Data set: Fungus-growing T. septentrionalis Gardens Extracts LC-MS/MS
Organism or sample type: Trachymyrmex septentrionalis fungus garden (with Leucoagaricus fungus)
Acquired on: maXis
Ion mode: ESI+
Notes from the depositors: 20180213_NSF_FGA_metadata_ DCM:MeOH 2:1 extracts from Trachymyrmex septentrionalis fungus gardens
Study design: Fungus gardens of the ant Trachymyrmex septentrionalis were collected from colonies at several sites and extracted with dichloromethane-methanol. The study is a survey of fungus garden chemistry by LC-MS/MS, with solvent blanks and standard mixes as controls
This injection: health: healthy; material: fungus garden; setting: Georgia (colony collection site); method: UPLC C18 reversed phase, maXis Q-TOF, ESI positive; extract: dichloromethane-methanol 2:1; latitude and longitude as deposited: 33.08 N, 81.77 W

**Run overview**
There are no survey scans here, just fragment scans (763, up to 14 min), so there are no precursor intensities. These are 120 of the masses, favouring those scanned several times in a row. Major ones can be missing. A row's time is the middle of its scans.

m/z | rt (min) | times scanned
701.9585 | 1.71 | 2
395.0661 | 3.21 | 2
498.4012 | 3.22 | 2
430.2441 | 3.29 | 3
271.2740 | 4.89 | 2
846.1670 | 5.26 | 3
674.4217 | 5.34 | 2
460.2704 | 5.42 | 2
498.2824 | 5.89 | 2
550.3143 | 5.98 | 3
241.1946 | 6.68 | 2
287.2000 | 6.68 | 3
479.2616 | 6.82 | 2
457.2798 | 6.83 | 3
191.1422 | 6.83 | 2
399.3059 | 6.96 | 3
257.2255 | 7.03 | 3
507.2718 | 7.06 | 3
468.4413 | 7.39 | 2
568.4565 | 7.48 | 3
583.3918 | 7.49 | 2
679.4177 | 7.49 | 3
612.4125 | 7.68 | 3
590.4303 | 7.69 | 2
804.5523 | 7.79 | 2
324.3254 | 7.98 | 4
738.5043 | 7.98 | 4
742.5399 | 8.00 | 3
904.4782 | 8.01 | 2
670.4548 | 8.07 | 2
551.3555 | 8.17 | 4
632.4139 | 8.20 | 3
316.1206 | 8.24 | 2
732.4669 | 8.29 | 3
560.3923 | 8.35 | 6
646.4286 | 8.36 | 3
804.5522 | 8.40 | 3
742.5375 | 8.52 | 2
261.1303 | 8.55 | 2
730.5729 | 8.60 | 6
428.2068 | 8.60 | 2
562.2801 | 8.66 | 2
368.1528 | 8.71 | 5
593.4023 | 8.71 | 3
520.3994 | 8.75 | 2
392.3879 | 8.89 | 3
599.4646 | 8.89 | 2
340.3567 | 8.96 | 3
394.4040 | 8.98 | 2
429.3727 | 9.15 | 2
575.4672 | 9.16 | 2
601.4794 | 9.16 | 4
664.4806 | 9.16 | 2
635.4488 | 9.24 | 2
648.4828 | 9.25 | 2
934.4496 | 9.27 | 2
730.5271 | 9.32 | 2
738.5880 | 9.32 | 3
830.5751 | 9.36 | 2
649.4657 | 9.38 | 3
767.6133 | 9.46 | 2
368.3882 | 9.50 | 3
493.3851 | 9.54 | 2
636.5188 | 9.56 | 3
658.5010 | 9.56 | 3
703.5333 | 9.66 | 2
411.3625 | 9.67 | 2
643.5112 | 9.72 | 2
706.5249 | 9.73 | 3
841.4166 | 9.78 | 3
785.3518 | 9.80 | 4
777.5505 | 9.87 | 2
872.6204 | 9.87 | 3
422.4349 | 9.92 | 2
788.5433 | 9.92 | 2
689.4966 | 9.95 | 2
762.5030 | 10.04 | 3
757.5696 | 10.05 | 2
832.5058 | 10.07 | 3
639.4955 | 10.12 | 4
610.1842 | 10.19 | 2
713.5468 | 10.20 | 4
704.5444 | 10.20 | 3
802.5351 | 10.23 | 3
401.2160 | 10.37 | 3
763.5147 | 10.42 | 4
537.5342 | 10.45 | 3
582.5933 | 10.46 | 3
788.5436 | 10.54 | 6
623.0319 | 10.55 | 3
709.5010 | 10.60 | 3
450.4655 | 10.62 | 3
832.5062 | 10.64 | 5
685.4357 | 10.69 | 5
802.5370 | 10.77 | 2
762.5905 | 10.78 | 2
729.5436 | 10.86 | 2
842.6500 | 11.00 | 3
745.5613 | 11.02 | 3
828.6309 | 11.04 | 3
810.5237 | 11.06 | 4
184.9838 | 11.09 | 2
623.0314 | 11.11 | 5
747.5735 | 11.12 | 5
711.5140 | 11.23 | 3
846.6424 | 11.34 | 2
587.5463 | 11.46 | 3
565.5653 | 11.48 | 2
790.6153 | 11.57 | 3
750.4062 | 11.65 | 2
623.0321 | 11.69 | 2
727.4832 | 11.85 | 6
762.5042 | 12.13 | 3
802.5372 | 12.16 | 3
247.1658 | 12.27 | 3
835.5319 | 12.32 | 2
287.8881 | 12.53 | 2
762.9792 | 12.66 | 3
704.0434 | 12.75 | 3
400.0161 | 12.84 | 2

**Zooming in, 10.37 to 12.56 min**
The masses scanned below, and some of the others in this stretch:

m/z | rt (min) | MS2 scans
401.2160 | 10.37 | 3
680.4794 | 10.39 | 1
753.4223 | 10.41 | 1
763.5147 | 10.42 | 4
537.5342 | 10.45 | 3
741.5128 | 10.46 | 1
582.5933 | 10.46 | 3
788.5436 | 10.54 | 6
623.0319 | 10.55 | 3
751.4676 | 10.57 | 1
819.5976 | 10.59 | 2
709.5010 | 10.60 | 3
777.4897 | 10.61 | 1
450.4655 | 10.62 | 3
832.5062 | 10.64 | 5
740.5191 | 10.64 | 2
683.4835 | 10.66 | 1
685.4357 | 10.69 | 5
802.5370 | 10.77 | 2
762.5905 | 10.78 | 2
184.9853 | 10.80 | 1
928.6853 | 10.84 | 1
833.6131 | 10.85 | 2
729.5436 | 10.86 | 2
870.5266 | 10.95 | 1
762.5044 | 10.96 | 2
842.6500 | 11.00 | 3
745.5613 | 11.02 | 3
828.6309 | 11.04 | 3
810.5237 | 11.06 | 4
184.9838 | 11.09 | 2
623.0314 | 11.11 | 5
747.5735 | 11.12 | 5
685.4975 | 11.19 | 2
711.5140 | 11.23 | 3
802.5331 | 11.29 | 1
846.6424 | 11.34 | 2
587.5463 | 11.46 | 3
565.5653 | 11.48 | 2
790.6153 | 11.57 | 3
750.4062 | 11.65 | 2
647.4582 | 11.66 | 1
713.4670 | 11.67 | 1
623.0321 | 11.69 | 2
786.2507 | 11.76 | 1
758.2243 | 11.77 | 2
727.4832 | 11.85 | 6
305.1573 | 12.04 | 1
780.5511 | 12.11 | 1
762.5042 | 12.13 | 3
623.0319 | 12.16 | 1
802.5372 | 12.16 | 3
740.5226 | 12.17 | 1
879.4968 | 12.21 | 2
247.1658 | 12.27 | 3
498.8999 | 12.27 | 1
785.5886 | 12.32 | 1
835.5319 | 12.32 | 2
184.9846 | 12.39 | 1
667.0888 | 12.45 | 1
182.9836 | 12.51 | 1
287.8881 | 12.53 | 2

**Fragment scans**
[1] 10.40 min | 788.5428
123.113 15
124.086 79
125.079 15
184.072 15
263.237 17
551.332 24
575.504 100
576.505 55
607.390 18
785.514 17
C42H79NO10P+; most likely C42H75O10P as [M+NH4]+. No structure assigned. Estimated probability 0.82. Class: Glycerophospholipids.
Assigned peaks:
m/z 184.072 C5H15NO4P+
m/z 263.237 C18H31O+
m/z 551.332 C27H52O9P+
m/z 575.504 C37H67O4+
Possible structures for C42H78NO10P [M+H]+ (probability):
CCCCCC=CCC=CCCCCCCCC(=O)OC(COC(=O)CCCCCCCCCCCCCCC)COP(=O)(O)OCCNC(C)C(=O)O 0.04
not listed 0.96

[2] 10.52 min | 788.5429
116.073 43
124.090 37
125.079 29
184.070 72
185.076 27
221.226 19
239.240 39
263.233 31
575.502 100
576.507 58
The ion is C42H79NO10P+.

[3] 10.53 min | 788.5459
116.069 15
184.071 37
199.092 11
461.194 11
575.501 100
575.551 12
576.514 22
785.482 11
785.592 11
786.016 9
A weak lead: PS 36:2, C42H78NO10P, [M+H]+. Estimated probability 0.57.
Assigned peaks:
m/z 461.194 C21H34O9P+
m/z 575.501 C37H67O4+

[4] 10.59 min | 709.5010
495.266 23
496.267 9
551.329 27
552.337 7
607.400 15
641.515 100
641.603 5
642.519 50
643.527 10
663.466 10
Tentative composition C37H74O10P+.
Assigned peaks:
m/z 607.400 C31H60O9P+

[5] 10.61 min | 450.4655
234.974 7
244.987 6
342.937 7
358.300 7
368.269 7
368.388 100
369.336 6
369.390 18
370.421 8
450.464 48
C30H60NO+; most likely C30H59NO as [M+H]+. No structure assigned. Estimated probability 0.75. Class: Fatty Acyls. This scan alone may not settle the call.
Assigned peaks:
m/z 368.388 C24H50NO+ (C6H10 lost)
m/z 450.464 C30H60NO+ (precursor)

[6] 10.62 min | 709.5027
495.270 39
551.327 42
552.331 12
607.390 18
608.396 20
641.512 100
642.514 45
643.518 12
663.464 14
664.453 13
Tentative composition C37H74O10P+. Another ion of the same compound would help confirm this.

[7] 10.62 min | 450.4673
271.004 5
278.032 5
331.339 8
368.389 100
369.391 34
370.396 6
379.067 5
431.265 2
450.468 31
C30H60NO+; most likely C30H59NO as [M+H]+. No structure assigned. Estimated probability 0.79.
Assigned peaks:
m/z 368.389 C24H50NO+ (C6H10 lost)
m/z 450.468 C30H60NO+ (precursor)

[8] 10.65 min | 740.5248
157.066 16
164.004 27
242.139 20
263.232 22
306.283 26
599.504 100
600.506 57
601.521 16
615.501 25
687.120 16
Tentative composition C41H75NO8P+. Estimated probability 0.79.
Assigned peaks:
m/z 242.139 C12H20NO4+
m/z 599.504 C39H67O4+
m/z 601.521 C39H69O4+
m/z 615.501 C39H67O5+

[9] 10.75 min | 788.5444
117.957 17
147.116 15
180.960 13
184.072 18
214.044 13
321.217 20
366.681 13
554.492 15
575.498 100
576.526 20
A weak lead: PS 36:2, C42H78NO10P, [M+H]+. Estimated probability 0.57.
Assigned peaks:
m/z 147.116 C11H15+
m/z 184.072 C5H15NO4P+
m/z 321.217 C16H34O4P+
m/z 554.492 C37H64NO2+

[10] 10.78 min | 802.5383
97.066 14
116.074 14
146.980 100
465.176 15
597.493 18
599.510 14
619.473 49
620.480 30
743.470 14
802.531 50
Neutral losses: C3H9N to 743.470. Small ions: 97.066 C6H9O+.

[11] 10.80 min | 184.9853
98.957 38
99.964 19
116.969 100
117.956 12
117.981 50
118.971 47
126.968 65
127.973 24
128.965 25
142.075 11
Reads as inorganic or metal-containing ion. Estimated probability 0.80.

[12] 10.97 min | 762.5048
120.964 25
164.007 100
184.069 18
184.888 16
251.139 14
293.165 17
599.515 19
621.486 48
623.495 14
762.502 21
Tentative composition C41H74NNaO8P+. Estimated probability 0.74.
Assigned peaks:
m/z 164.007 C6H5NaO4+•
m/z 599.515 C36H72O4P+
m/z 621.486 C39H66NaO4+
m/z 762.502 C41H74NNaO8P+ (precursor)

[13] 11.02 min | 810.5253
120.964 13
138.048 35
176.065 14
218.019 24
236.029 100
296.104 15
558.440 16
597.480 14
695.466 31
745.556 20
C42H78NNaO10P+; most likely C42H78NO10P as [M+Na]+. No structure assigned. Estimated probability 0.77.
Assigned peaks:
m/z 218.019 C5H10NNaO5P+
m/z 236.029 C5H12NNaO6P+

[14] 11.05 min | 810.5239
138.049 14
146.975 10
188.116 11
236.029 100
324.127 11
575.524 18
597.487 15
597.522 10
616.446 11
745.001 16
A weak lead: PS 36:2, C42H78NO10P, [M+Na]+. Estimated probability 0.52.
Assigned peaks:
m/z 236.029 C5H12NNaO6P+
m/z 575.524 C34H71O6+

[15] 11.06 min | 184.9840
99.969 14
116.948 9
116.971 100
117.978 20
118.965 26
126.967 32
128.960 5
Reads as inorganic or metal-containing ion. Estimated probability 0.80.

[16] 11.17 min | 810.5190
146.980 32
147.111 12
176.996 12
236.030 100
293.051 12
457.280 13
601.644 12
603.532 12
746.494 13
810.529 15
C42H78NNaO10P+; most likely C42H78NO10P as [M+Na]+. No structure assigned. This scan alone may not settle the call. Estimated probability 0.74.
Assigned peaks:
m/z 146.980 C3HNO6+•
m/z 810.529 C42H78NNaO10P+ (precursor)

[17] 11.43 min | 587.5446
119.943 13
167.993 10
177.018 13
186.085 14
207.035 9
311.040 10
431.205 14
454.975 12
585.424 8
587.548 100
Tentative composition C36H72N2NaO2+. Another ion of the same compound would help confirm this.

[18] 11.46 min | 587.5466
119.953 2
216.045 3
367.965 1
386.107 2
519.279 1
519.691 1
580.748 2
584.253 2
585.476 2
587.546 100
Tentative composition C36H72N2NaO2+. Another ion of the same compound would help confirm this.

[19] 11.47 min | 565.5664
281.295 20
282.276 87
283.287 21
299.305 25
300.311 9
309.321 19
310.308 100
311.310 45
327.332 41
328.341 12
The ion is C36H73N2O2+. This scan alone may not settle the call. Much of the strong signal is not assigned to this ion.

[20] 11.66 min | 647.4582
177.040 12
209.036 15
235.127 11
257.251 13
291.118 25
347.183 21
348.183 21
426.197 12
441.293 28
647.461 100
Tentatively Irgafos 168, CC(C)(C)c1ccc(OP(Oc2ccc(C(C)(C)C)cc2C(C)(C)C)Oc2ccc(C(C)(C)C)cc2C(C)(C)C)c(C(C)(C)C)c1 (C42H63O3P, [M+H]+).

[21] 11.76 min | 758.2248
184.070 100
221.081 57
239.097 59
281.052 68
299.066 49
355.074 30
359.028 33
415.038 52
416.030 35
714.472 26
Reads as siloxane background ion. This scan alone may not settle the call. Estimated probability 0.93.

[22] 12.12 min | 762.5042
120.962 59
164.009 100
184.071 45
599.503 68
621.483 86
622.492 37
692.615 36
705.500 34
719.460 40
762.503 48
Tentative composition C41H74NNaO8P+. Estimated probability 0.74. Class: Glycerophospholipids.
Assigned peaks:
m/z 164.009 C2H8NNaO4P+
m/z 621.483 C39H66NaO4+
m/z 719.460 C39H69NaO8P+ (C2H5N lost)
m/z 762.503 C41H74NNaO8P+ (precursor)

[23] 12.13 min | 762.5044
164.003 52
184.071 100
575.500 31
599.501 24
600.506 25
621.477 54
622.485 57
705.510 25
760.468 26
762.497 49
Tentative composition C41H74NNaO8P+. Estimated probability 0.57.

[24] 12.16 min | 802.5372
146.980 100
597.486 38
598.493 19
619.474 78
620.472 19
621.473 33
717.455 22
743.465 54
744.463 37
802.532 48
Tentative composition C44H78NNaO8P+. Estimated probability 0.79. Class: Glycerophospholipids. This scan alone may not settle the call.
Assigned peaks:
m/z 743.465 C41H69NaO8P+ (C3H9N lost)
m/z 744.463 C40H68NNaO8P+ (C4H10 lost)
m/z 802.532 C44H78NNaO8P+ (precursor)

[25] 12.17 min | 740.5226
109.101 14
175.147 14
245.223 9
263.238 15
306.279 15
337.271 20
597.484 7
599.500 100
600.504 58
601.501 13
[M+H]+ of PE 36:4, C41H74NO8P (rule-based lipid annotation).
Assigned peaks:
m/z 109.101 C8H13+
m/z 263.238 C18H31O+
m/z 306.279 C20H36NO+
m/z 599.500 C39H67O4+

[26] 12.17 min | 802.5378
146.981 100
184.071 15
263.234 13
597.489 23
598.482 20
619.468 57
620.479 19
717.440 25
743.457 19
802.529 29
Tentative composition C46H77NO8P+.

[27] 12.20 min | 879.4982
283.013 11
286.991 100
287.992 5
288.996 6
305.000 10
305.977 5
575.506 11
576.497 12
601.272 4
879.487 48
A weak lead: PI 36:5, C45H77O13P, [M+Na]+. Estimated probability 0.57.
Assigned peaks:
m/z 601.272 C27H47NaO11P+

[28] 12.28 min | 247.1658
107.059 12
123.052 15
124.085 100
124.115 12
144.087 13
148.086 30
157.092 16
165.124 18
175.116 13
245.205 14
The ion is C12H19N6+. This scan alone may not settle the call. Much of the strong signal is not assigned to this ion.

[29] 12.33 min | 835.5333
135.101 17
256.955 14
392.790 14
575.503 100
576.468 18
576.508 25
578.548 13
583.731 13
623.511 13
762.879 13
C43H80O13P+; most likely C43H79O13P as [M+H]+. No structure assigned. Estimated probability 0.73.
Assigned peaks:
m/z 135.101 C6H15O3+
m/z 575.503 C37H67O4+
m/z 576.468 C36H65O3P+•
m/z 623.511 C34H71O9+

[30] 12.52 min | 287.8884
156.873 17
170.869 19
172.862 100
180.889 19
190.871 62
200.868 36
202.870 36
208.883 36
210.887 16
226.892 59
Tentative composition C4H5Cl2KNO5S+. This scan alone may not settle the call.

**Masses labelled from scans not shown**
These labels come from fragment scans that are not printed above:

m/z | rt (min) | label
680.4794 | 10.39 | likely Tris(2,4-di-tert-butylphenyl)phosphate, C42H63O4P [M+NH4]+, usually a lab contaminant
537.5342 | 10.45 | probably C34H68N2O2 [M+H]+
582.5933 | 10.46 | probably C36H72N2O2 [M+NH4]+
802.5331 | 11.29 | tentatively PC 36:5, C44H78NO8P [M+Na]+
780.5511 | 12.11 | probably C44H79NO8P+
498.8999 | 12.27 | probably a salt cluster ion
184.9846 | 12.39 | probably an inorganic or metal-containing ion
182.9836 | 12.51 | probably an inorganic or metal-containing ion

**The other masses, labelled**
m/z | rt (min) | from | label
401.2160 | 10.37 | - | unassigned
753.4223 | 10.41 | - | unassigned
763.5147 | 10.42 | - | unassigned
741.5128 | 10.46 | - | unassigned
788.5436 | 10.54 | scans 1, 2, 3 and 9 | tentatively PS 36:2, C42H78NO10P [M+H]+
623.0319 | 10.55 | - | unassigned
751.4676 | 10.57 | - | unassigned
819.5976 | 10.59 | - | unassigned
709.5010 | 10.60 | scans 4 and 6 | tentatively C37H74O10P+
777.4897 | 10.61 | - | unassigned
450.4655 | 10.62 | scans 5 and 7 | probably C30H59NO [M+H]+
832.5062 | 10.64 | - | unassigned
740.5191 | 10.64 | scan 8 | tentatively C41H75NO8P+
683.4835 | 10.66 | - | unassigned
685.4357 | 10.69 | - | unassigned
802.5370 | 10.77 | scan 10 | unassigned
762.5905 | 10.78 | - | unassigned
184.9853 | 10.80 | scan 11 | probably an inorganic or metal-containing ion
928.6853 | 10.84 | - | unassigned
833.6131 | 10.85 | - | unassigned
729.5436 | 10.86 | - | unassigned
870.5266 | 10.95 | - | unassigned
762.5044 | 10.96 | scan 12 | tentatively C41H74NNaO8P+
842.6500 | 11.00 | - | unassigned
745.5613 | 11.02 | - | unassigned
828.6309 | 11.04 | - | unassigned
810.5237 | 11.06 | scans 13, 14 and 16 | tentatively PS 36:2, C42H78NO10P [M+Na]+
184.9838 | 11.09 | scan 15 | probably an inorganic or metal-containing ion
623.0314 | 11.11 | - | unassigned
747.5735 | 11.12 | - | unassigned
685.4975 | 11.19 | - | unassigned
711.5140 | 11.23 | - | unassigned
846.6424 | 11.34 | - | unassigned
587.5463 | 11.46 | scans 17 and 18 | tentatively C36H72N2NaO2+
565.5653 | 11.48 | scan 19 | probably C36H73N2O2+ (the spectrum may be mixed)
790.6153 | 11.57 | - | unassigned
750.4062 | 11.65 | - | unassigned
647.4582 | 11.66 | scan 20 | tentatively Irgafos 168, C42H63O3P [M+H]+, usually a lab contaminant
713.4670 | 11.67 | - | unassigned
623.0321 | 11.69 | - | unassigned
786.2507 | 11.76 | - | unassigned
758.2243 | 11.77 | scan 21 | probably a siloxane background ion
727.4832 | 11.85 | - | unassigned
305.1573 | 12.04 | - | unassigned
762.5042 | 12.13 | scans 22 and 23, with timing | probably [M+Na]+ of the molecule that gives 740.5226 (PE 36:4)
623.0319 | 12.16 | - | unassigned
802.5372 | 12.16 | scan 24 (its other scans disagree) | tentatively C44H78NNaO8P+
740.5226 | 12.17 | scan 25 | PE 36:4, C41H74NO8P [M+H]+
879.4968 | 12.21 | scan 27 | tentatively PI 36:5, C45H77O13P [M+Na]+
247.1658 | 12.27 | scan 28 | probably C12H19N6+ (the spectrum may be mixed)
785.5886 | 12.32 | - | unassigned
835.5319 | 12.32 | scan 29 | probably C43H79O13P [M+H]+
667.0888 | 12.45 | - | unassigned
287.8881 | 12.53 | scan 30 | tentatively C4H5Cl2KNO5S+

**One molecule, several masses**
- At 12.17 min, 2 masses probably come from one molecule, PE 36:4 (C41H74NO8P): 740.5226 [M+H]+ and 762.5042 [M+Na]+.